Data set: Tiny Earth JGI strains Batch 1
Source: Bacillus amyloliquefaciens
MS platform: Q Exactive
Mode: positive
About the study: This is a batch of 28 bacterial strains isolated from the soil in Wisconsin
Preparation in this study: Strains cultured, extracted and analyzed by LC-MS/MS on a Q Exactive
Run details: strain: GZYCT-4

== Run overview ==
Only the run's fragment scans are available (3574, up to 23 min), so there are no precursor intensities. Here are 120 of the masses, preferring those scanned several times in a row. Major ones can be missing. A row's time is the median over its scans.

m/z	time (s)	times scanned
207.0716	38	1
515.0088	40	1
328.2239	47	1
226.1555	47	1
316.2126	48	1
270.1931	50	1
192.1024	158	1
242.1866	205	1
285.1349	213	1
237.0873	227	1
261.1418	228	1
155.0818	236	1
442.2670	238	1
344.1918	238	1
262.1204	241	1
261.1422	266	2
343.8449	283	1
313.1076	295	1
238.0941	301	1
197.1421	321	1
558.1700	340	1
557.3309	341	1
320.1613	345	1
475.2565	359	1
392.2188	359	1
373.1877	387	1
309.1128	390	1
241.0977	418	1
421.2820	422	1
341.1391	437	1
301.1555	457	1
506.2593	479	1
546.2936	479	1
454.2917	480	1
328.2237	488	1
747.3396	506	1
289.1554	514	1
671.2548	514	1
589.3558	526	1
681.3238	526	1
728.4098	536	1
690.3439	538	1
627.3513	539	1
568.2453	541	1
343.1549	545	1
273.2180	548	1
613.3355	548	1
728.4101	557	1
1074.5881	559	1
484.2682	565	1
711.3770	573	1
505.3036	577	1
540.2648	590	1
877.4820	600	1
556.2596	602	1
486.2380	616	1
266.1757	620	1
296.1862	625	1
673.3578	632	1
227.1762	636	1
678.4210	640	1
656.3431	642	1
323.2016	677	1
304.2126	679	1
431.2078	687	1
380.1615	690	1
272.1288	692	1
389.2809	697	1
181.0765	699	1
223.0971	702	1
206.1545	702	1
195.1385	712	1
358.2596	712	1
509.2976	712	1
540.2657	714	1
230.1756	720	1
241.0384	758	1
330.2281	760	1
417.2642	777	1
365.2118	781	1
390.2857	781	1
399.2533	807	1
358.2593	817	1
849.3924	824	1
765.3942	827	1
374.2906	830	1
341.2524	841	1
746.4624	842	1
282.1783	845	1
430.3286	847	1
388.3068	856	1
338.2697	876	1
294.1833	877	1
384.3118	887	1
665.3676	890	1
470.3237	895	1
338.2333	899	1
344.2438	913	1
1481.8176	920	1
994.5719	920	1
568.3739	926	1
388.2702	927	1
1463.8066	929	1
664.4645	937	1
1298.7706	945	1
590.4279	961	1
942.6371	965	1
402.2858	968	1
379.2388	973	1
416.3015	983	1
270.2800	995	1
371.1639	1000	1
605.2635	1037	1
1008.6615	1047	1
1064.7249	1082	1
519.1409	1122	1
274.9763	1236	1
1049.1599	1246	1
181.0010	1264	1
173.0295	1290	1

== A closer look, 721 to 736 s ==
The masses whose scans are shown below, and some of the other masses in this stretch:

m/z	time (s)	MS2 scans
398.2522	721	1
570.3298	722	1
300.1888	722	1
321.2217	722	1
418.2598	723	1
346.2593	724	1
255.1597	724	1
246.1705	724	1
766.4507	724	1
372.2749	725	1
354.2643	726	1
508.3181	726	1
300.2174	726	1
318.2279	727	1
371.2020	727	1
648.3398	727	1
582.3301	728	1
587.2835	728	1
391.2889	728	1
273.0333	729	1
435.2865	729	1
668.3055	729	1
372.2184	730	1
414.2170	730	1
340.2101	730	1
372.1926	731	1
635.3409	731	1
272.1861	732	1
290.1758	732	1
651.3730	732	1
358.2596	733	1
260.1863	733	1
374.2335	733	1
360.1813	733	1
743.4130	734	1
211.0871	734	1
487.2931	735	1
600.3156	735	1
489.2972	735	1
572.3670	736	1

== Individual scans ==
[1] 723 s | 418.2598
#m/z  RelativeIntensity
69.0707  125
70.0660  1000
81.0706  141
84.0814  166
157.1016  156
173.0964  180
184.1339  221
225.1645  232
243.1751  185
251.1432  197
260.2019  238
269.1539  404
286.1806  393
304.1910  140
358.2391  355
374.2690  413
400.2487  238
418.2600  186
C24H36NO5+; most likely C24H35NO5 as [M+H]+. No structure assigned.
Peaks: m/z 69.0707 C5H9+; m/z 70.0660 C4H8N+; m/z 81.0706 C6H9+; m/z 84.0814 C5H10N+; m/z 157.1016 C12H13+; m/z 173.0964 C12H13O+; m/z 184.1339 C10H18NO2+; m/z 225.1645 C17H21+ loss of C7H15NO5; m/z 243.1751 C17H23O+ loss of C7H13NO4; m/z 260.2019 C17H26NO+ loss of C7H10O4; m/z 269.1539 C18H21O2+ loss of C6H15NO3; m/z 286.1806 C18H24NO2+ loss of C6H12O3; m/z 304.1910 C18H26NO3+ loss of C6H10O2; m/z 358.2391 C22H32NO3+ loss of C2H4O2; m/z 400.2487 C24H34NO4+ loss of H2O; m/z 418.2600 precursor

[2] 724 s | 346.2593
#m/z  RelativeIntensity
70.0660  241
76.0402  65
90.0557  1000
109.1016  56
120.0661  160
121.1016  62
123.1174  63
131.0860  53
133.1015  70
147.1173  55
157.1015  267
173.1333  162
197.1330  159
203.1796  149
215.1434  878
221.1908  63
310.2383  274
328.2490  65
Tentative composition C18H36NO5+.
Peaks: m/z 70.0660 C4H8N+; m/z 76.0402 C2H6NO2+; m/z 90.0557 C3H8NO2+; m/z 109.1016 C8H13+; m/z 120.0661 C4H10NO3+; m/z 121.1016 C9H13+; m/z 123.1174 C9H15+; m/z 131.0860 C10H11+; m/z 133.1015 C10H13+; m/z 147.1173 C11H15+; m/z 157.1015 C12H13+; m/z 173.1333 C13H17+; m/z 203.1796 C15H23+; m/z 215.1434 C15H19O+; m/z 221.1908 C15H25O+; m/z 310.2383 C18H32NO3+ loss of 2 H2O; m/z 328.2490 C18H34NO4+ loss of H2O

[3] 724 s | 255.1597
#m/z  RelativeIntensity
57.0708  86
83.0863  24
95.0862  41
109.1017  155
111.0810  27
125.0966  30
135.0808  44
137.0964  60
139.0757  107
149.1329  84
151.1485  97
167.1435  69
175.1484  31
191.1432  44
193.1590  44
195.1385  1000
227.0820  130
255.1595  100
Ion formula C14H23O4+; adduct and structure open.
Peaks: m/z 57.0708 C4H9+ loss of C10H14O4; m/z 95.0862 C7H11+ loss of C7H12O4; m/z 109.1017 C8H13+ loss of C6H10O4; m/z 135.0808 C9H11O+ loss of C5H12O3; m/z 137.0964 C9H13O+ loss of C5H10O3; m/z 139.0757 C8H11O2+ loss of C6H12O2; m/z 149.1329 C11H17+ loss of C3H6O4; m/z 151.1485 C11H19+ loss of C3H4O4; m/z 167.1435 C11H19O+ loss of C3H4O3; m/z 191.1432 C13H19O+ loss of CH2O2 + H2O; m/z 193.1590 C13H21O+ loss of CH2O3; m/z 195.1385 C12H19O2+ loss of C2H4O2; m/z 255.1595 precursor

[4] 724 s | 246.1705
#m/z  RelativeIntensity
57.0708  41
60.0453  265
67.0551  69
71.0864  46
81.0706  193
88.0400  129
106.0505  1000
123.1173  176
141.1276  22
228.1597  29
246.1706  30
Ion formula C12H24NO4+; adduct and structure open. Class: Carboxylic acids and derivatives.
Peaks: m/z 57.0708 C4H9+ loss of C8H15NO4; m/z 60.0453 C2H6NO+ loss of C10H18O3; m/z 67.0551 C5H7+ loss of C7H17NO4; m/z 71.0864 C5H11+ loss of C7H13NO4; m/z 81.0706 C6H9+ loss of C6H15NO4; m/z 88.0400 C3H6NO2+ loss of C9H18O2; m/z 106.0505 C3H8NO3+ loss of C9H16O; m/z 123.1173 C9H15+ loss of C3H9NO4; m/z 246.1706 precursor

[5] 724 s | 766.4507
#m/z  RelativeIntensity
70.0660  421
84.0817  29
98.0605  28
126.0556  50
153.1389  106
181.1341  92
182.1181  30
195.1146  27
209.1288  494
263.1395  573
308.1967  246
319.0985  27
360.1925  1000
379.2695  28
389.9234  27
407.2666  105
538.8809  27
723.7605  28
C40H60N7O8+; most likely C40H59N7O8 as [M+H]+. No structure assigned.
Peaks: m/z 70.0660 C4H8N+; m/z 126.0556 C6H8NO2+; m/z 153.1389 C9H17N2+; m/z 181.1341 C10H17N2O+; m/z 209.1288 C11H17N2O2+; m/z 263.1395 C14H19N2O3+; m/z 308.1967 C14H24N6O2+•; m/z 360.1925 C19H26N3O4+

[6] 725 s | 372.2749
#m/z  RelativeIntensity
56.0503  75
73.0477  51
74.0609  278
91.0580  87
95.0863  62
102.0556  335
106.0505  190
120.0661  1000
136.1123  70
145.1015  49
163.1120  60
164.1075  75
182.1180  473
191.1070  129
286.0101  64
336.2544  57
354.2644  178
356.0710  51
C20H38NO5+; most likely C20H37NO5 as [M+H]+. No structure assigned. Class: Carboxylic acids and derivatives.
Peaks: m/z 56.0503 C3H6N+; m/z 74.0609 C3H8NO+; m/z 95.0863 C7H11+; m/z 102.0556 C4H8NO2+; m/z 106.0505 C3H8NO3+; m/z 120.0661 C4H10NO3+; m/z 136.1123 C9H14N+; m/z 145.1015 C11H13+; m/z 163.1120 C11H15O+; m/z 164.1075 C10H14NO+; m/z 182.1180 C10H16NO2+ loss of C10H22O3; m/z 191.1070 C12H15O2+; m/z 336.2544 C20H34NO3+ loss of 2 H2O; m/z 354.2644 C20H36NO4+ loss of H2O

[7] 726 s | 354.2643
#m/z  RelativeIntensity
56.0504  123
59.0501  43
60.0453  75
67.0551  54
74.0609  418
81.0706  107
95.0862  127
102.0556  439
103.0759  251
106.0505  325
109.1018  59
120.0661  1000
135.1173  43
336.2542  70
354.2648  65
C20H36NO4+; most likely C20H35NO4 as [M+H]+. No structure assigned.
Peaks: m/z 56.0504 C3H6N+; m/z 59.0501 C3H7O+; m/z 60.0453 C2H6NO+; m/z 67.0551 C5H7+; m/z 74.0609 C3H8NO+; m/z 81.0706 C6H9+; m/z 95.0862 C7H11+; m/z 102.0556 C4H8NO2+; m/z 103.0759 C5H11O2+; m/z 106.0505 C3H8NO3+; m/z 109.1018 C8H13+; m/z 120.0661 C4H10NO3+; m/z 135.1173 C10H15+; m/z 336.2542 C20H34NO3+ loss of H2O; m/z 354.2648 precursor

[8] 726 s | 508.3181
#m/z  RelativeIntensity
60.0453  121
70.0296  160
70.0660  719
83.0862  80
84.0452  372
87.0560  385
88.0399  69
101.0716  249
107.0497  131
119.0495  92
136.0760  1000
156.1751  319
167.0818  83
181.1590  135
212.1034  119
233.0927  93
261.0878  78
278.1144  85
Low-mass fragments fit 167.0818 C8H11N2O2+, 156.1751 C10H22N+, 136.0760 C8H10NO+, 107.0497 C7H7O+, 101.0716 C4H9N2O+, 88.0399 C3H6NO2+, 87.0560 C3H7N2O+, 84.0452 C4H6NO+, 83.0862 C6H11+. Possible markers: 136.0760 (tyrosine immonium), 84.0452 (glutamate or glutamine fragment). No formula scored well. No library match.

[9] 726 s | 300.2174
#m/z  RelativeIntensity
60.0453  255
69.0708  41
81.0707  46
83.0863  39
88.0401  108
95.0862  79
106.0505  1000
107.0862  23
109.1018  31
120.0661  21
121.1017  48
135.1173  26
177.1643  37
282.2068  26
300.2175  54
Ion formula C16H30NO4+; adduct and structure open. Class: Carboxylic acids and derivatives.
Peaks: m/z 60.0453 C2H6NO+; m/z 69.0708 C5H9+; m/z 81.0707 C6H9+; m/z 88.0401 C3H6NO2+; m/z 95.0862 C7H11+; m/z 106.0505 C3H8NO3+ loss of C13H22O; m/z 121.1017 C9H13+ loss of C7H17NO4; m/z 300.2175 precursor

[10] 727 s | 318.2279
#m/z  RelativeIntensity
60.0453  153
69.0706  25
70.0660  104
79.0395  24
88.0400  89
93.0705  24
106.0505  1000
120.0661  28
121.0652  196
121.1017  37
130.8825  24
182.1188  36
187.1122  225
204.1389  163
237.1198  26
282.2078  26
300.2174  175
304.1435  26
C16H32NO5+; most likely C16H31NO5 as [M+H]+. No structure assigned. Class: Carboxylic acids and derivatives.
Peaks: m/z 60.0453 C2H6NO+; m/z 70.0660 C4H8N+; m/z 88.0400 C3H6NO2+; m/z 106.0505 C3H8NO3+; m/z 121.0652 C8H9O+; m/z 187.1122 C13H15O+; m/z 204.1389 C13H18NO+; m/z 300.2174 C16H30NO4+ loss of H2O
Ranked candidates for C16H31NO5 [M+H]+: CCCCCCCCCCC(O)CC(=O)NC(CO)C(=O)O (in silico): 11%; other: 89%

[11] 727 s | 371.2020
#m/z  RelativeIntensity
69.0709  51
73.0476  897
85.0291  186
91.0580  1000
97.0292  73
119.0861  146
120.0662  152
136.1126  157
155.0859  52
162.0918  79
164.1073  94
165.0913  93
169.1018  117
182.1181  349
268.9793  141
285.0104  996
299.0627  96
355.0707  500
Likely metal adduct ion.

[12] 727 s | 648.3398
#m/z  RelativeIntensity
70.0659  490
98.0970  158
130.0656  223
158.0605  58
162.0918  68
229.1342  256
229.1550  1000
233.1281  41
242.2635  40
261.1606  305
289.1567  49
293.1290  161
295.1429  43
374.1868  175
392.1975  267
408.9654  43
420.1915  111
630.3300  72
C35H46N5O7+; most likely C35H45N5O7 as [M+H]+. No structure assigned.
Peaks: m/z 70.0659 C4H8N+; m/z 98.0970 C6H12N+; m/z 130.0656 C9H8N+; m/z 158.0605 C10H8NO+; m/z 162.0918 C10H12NO+; m/z 229.1342 C14H17N2O+; m/z 229.1550 C11H21N2O3+; m/z 261.1606 C15H21N2O2+; m/z 289.1567 C16H21N2O3+; m/z 293.1290 C18H17N2O2+; m/z 374.1868 C23H24N3O2+; m/z 392.1975 C23H26N3O3+; m/z 420.1915 C21H28N2O7+•; m/z 630.3300 C35H44N5O6+ loss of H2O

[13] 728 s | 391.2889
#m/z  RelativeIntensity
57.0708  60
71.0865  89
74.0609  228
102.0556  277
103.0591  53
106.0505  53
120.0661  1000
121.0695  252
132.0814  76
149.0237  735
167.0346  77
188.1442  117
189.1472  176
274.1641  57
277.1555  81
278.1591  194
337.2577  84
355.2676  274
Losses from the precursor: 2 H2O to 355.2676. Low-mass fragments fit 132.0814 C9H10N+, 120.0661 C4H10NO3+, 106.0505 C3H8NO3+, 102.0556 C4H8NO2+. No formula scored well. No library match.

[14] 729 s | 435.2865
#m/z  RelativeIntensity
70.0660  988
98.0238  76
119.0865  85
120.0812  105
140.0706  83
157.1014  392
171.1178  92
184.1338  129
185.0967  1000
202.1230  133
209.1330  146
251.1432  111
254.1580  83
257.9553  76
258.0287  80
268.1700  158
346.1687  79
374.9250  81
Tentative composition C24H39N2O5+.
Peaks: m/z 70.0660 C4H8N+; m/z 98.0238 C4H4NO2+; m/z 119.0865 C9H11+; m/z 120.0812 C8H10N+; m/z 140.0706 C7H10NO2+; m/z 157.1014 C12H13+; m/z 171.1178 C13H15+; m/z 184.1338 C10H18NO2+; m/z 185.0967 C13H13O+; m/z 202.1230 C13H16NO+; m/z 209.1330 C16H17+

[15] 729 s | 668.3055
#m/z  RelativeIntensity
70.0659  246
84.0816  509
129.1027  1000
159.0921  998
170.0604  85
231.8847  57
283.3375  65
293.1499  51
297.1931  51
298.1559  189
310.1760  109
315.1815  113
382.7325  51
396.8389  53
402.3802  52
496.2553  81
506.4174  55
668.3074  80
C32H42N7O9+; most likely C32H41N7O9 as [M+H]+. No structure assigned.
Peaks: m/z 70.0659 C4H8N+; m/z 84.0816 C5H10N+; m/z 129.1027 C6H13N2O+; m/z 159.0921 C10H11N2+; m/z 170.0604 C11H8NO+; m/z 293.1499 C15H21N2O4+; m/z 297.1931 C14H25N4O3+; m/z 298.1559 C17H20N3O2+; m/z 310.1760 C13H22N6O3+•; m/z 315.1815 C16H27O6+; m/z 496.2553 C25H38NO9+ loss of C7H4N6; m/z 668.3074 precursor
Ranked candidates for C32H41N7O9 [M+H]+: NCCCCC(NC(=O)C(CCC(=O)O)NC(N)=O)C(=O)NC(Cc1c[nH]c2ccccc12)C(=O)NC(Cc1ccc(O)cc1)C(=O)O (in silico): 6%; NCCCCC(NC(=O)C(N)Cc1c[nH]c2ccccc12)C(=O)NC(CC(=O)O)C(=O)NC(Cc1ccc(O)cc1)C(=O)NCC(=O)O (in silico): 4%; other: 90%

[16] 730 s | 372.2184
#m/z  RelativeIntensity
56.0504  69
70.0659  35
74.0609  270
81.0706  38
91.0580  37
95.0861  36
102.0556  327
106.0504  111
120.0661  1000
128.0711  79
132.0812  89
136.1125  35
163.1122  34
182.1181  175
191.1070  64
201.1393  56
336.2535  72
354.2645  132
Ion formula C22H30NO4+; adduct and structure open. This scan alone may not settle the call.
Peaks: m/z 56.0504 C3H6N+; m/z 74.0609 C3H8NO+; m/z 102.0556 C4H8NO2+; m/z 106.0504 C3H8NO3+; m/z 120.0661 C4H10NO3+; m/z 128.0711 C6H10NO2+; m/z 132.0812 C9H10N+; m/z 182.1181 C10H16NO2+ loss of C12H14O2; m/z 191.1070 C12H15O2+ loss of C10H15NO2

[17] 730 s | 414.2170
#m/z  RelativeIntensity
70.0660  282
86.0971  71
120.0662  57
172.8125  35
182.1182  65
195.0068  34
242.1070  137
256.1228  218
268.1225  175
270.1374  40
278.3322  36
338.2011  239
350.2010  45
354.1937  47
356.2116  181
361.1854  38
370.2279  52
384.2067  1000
Losses from the precursor: CH2O to 384.2067. Low-mass fragments fit 120.0662 C4H10NO3+, 86.0971 C5H12N+. Ranked ion formulas (unconfirmed): C17H36NO8S+, score 0.16. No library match.

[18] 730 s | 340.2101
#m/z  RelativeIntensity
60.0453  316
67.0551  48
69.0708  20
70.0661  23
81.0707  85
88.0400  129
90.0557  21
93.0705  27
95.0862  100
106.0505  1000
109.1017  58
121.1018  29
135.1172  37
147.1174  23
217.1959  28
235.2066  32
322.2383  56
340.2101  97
Appears at about the same time as scan 10, and together they fit one molecule, C16H31NO5, as [M+H]+ there and [M+Na]+ here. The ion is then C16H31NNaO5+.
Peaks: m/z 60.0453 C2H6NO+; m/z 67.0551 C5H7+; m/z 81.0707 C6H9+; m/z 88.0400 C3H6NO2+; m/z 95.0862 C7H11+; m/z 106.0505 C3H8NO3+; m/z 109.1017 C8H13+; m/z 340.2101 precursor

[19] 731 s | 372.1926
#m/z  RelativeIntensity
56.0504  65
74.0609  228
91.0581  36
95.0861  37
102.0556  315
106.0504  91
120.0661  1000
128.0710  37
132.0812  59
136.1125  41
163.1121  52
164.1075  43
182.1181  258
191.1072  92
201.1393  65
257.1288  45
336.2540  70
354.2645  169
Tentative composition C20H26N3O4+. Class: Carboxylic acids and derivatives.
Peaks: m/z 56.0504 C3H6N+; m/z 74.0609 C3H8NO+; m/z 102.0556 C4H8NO2+; m/z 106.0504 C3H8NO3+; m/z 120.0661 C4H10NO3+; m/z 132.0812 C9H10N+; m/z 136.1125 C9H14N+; m/z 163.1121 C11H15O+; m/z 164.1075 C10H14NO+; m/z 182.1181 C10H16NO2+ loss of C10H10N2O2; m/z 191.1072 C12H15O2+ loss of C8H11N3O2; m/z 201.1393 C13H17N2+ loss of C7H9NO4; m/z 257.1288 C15H17N2O2+ loss of C5H9NO2

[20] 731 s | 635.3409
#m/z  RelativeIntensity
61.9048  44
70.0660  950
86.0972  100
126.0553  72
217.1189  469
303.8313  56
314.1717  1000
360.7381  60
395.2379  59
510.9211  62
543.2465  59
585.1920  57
C30H47N6O9+; most likely C30H46N6O9 as [M+H]+. No structure assigned.
Peaks: m/z 70.0660 C4H8N+; m/z 86.0972 C5H12N+; m/z 126.0553 C6H8NO2+; m/z 217.1189 C9H17N2O4+; m/z 314.1717 C14H24N3O5+; m/z 543.2465 C27H35N4O8+
Ranked candidates for C30H46N6O9 [M+H]+: CC(C)CC(NC(=O)C1CCCN1C(=O)C1CCC(=O)N1)C(=O)N1CCCC1C(=O)N1CCCC1C(=O)NC(C(=O)O)C(C)O (in silico): 12%; other: 88%

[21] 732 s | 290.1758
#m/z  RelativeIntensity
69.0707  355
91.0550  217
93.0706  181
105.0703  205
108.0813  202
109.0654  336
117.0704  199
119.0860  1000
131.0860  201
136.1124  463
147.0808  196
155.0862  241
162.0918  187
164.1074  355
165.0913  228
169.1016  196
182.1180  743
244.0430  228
Ion formula C17H24NO3+; adduct and structure open.
Peaks: m/z 69.0707 C5H9+; m/z 91.0550 C7H7+ loss of C10H17NO3; m/z 93.0706 C7H9+ loss of C10H15NO3; m/z 105.0703 C8H9+ loss of C9H15NO3; m/z 108.0813 C7H10N+ loss of C10H14O3; m/z 109.0654 C7H9O+ loss of C10H15NO2; m/z 117.0704 C9H9+ loss of C8H15NO3; m/z 119.0860 C9H11+ loss of C8H13NO3; m/z 131.0860 C10H11+ loss of C7H13NO3; m/z 136.1124 C9H14N+ loss of C8H10O3; m/z 147.0808 C10H11O+ loss of C7H13NO2; m/z 155.0862 C12H11+ loss of C5H13NO3; m/z 162.0918 C10H12NO+ loss of C7H12O2; m/z 164.1074 C10H14NO+ loss of C7H10O2; m/z 165.0913 C10H13O2+ loss of C7H11NO; m/z 169.1016 C13H13+ loss of C4H11NO3; m/z 182.1180 C10H16NO2+ loss of C7H8O

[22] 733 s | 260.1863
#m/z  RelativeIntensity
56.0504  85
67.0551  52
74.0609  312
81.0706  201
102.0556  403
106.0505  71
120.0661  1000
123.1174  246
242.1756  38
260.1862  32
Ion formula C13H26NO4+; adduct and structure open. Class: Carboxylic acids and derivatives.
Peaks: m/z 56.0504 C3H6N+; m/z 67.0551 C5H7+ loss of C8H19NO4; m/z 74.0609 C3H8NO+ loss of C10H18O3; m/z 81.0706 C6H9+ loss of C7H17NO4; m/z 102.0556 C4H8NO2+ loss of C9H18O2; m/z 106.0505 C3H8NO3+ loss of C10H18O; m/z 120.0661 C4H10NO3+ loss of C9H16O; m/z 123.1174 C9H15+ loss of C4H11NO4; m/z 260.1862 precursor

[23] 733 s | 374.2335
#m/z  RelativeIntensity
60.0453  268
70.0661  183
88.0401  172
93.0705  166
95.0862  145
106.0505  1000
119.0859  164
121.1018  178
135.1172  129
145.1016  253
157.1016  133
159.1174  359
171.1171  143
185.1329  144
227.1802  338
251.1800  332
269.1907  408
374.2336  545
Ion formula C22H32NO4+; adduct and structure open.
Peaks: m/z 60.0453 C2H6NO+; m/z 70.0661 C4H8N+; m/z 88.0401 C3H6NO2+; m/z 93.0705 C7H9+; m/z 95.0862 C7H11+; m/z 106.0505 C3H8NO3+; m/z 119.0859 C9H11+; m/z 121.1018 C9H13+; m/z 135.1172 C10H15+; m/z 145.1016 C11H13+; m/z 157.1016 C12H13+; m/z 159.1174 C12H15+; m/z 171.1171 C13H15+; m/z 185.1329 C14H17+ loss of C8H15NO4; m/z 227.1802 C17H23+ loss of C5H9NO4; m/z 251.1800 C19H23+ loss of C3H9NO4; m/z 269.1907 C19H25O+ loss of C3H7NO3; m/z 374.2336 precursor

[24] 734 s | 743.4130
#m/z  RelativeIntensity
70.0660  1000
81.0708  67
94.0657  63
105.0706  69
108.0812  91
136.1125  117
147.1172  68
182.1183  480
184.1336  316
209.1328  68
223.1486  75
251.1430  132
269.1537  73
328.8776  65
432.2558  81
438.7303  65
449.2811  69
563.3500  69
[M+H]+ of C40H58N2O11; a weak lead is CC(C=CC=CC=CCNC(=O)C(CC(C)C)OC1OC(CO)C(O)C(O)C1O)=CC=CC=C(C)C(O)CC(=O)NC(C)=CC=CC=CC(C)C(=O)O or something close to it.
Peaks: m/z 70.0660 C4H8N+; m/z 81.0708 C6H9+; m/z 94.0657 C6H8N+; m/z 105.0706 C8H9+; m/z 108.0812 C7H10N+; m/z 136.1125 C9H14N+; m/z 147.1172 C11H15+; m/z 182.1183 C10H16NO2+; m/z 184.1336 C10H18NO2+; m/z 209.1328 C16H17+; m/z 223.1486 C17H19+; m/z 269.1537 C18H21O2+; m/z 432.2558 C28H34NO3+; m/z 449.2811 C28H37N2O3+; m/z 563.3500 C34H47N2O5+ loss of C6H12O6
Ranked candidates for C40H58N2O11 [M+H]+: CC(C=CC=CC=CCNC(=O)C(CC(C)C)OC1OC(CO)C(O)C(O)C1O)=CC=CC=C(C)C(O)CC(=O)NC(C)=CC=CC=CC(C)C(=O)O: 16%; CC(C=CC=CC=CCNC(=O)C(O)CC(C)C)=CC=CC=C(C)C(O)CC(=O)NC(C)=CC=CC=CC(C)C(=O)OC1OC(CO)C(O)C(O)C1O: 3%; other: 81%

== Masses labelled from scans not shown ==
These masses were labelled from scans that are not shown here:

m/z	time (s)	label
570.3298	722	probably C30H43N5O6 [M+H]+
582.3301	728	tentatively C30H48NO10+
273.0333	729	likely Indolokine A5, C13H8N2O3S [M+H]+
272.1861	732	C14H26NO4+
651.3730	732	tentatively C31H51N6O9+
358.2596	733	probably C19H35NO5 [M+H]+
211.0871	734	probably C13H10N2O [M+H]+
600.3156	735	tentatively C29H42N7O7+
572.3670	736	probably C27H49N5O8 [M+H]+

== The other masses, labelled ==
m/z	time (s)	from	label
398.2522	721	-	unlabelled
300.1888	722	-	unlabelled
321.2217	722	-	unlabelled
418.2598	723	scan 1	probably C24H35NO5 [M+H]+
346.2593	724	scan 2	tentatively C18H36NO5+
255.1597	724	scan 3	C14H23O4+
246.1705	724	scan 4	C12H24NO4+
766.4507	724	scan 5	probably C40H59N7O8 [M+H]+
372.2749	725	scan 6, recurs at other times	probably C20H37NO5 [M+H]+ (perhaps background, or a peak's tail)
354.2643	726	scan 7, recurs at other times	probably C20H35NO4 [M+H]+ (perhaps background, or a peak's tail)
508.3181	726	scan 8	unlabelled
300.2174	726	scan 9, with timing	probably [M+H-H2O]+ of the molecule that gives 318.2279 (C16H31NO5)
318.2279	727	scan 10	probably C16H31NO5 [M+H]+
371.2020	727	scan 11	probably a metal adduct ion
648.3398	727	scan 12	probably C35H45N5O7 [M+H]+
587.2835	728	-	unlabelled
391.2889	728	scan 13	unlabelled
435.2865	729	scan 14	tentatively C24H39N2O5+
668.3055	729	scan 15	probably C32H41N7O9 [M+H]+
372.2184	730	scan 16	probably C22H30NO4+
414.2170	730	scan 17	unlabelled
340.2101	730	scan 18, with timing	probably [M+Na]+ of the molecule that gives 318.2279 (C16H31NO5)
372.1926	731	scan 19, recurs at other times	tentatively C20H26N3O4+ (perhaps background, or a peak's tail)
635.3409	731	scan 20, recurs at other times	probably C30H46N6O9 [M+H]+ (perhaps background, or a peak's tail)
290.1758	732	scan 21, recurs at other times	C17H24NO3+ (perhaps background, or a peak's tail)
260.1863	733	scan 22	C13H26NO4+
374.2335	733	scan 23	C22H32NO4+
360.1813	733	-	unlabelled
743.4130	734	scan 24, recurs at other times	tentatively CC(C=CC=CC=CCNC(=O)C(CC(C)C)OC1OC(CO)C(O)C(O)C1O)=CC=CC=C(C)C(O)CC(=O)NC(C)=CC=CC=CC(C)C(=O)O or an isomer, C40H58N2O11 [M+H]+ (perhaps background, or a peak's tail)
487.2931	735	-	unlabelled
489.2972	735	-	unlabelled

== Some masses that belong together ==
- At 727 s, 3 masses probably come from one molecule, C16H31NO5: 318.2279 [M+H]+, 340.2101 [M+Na]+ and 300.2174 [M+H-H2O]+.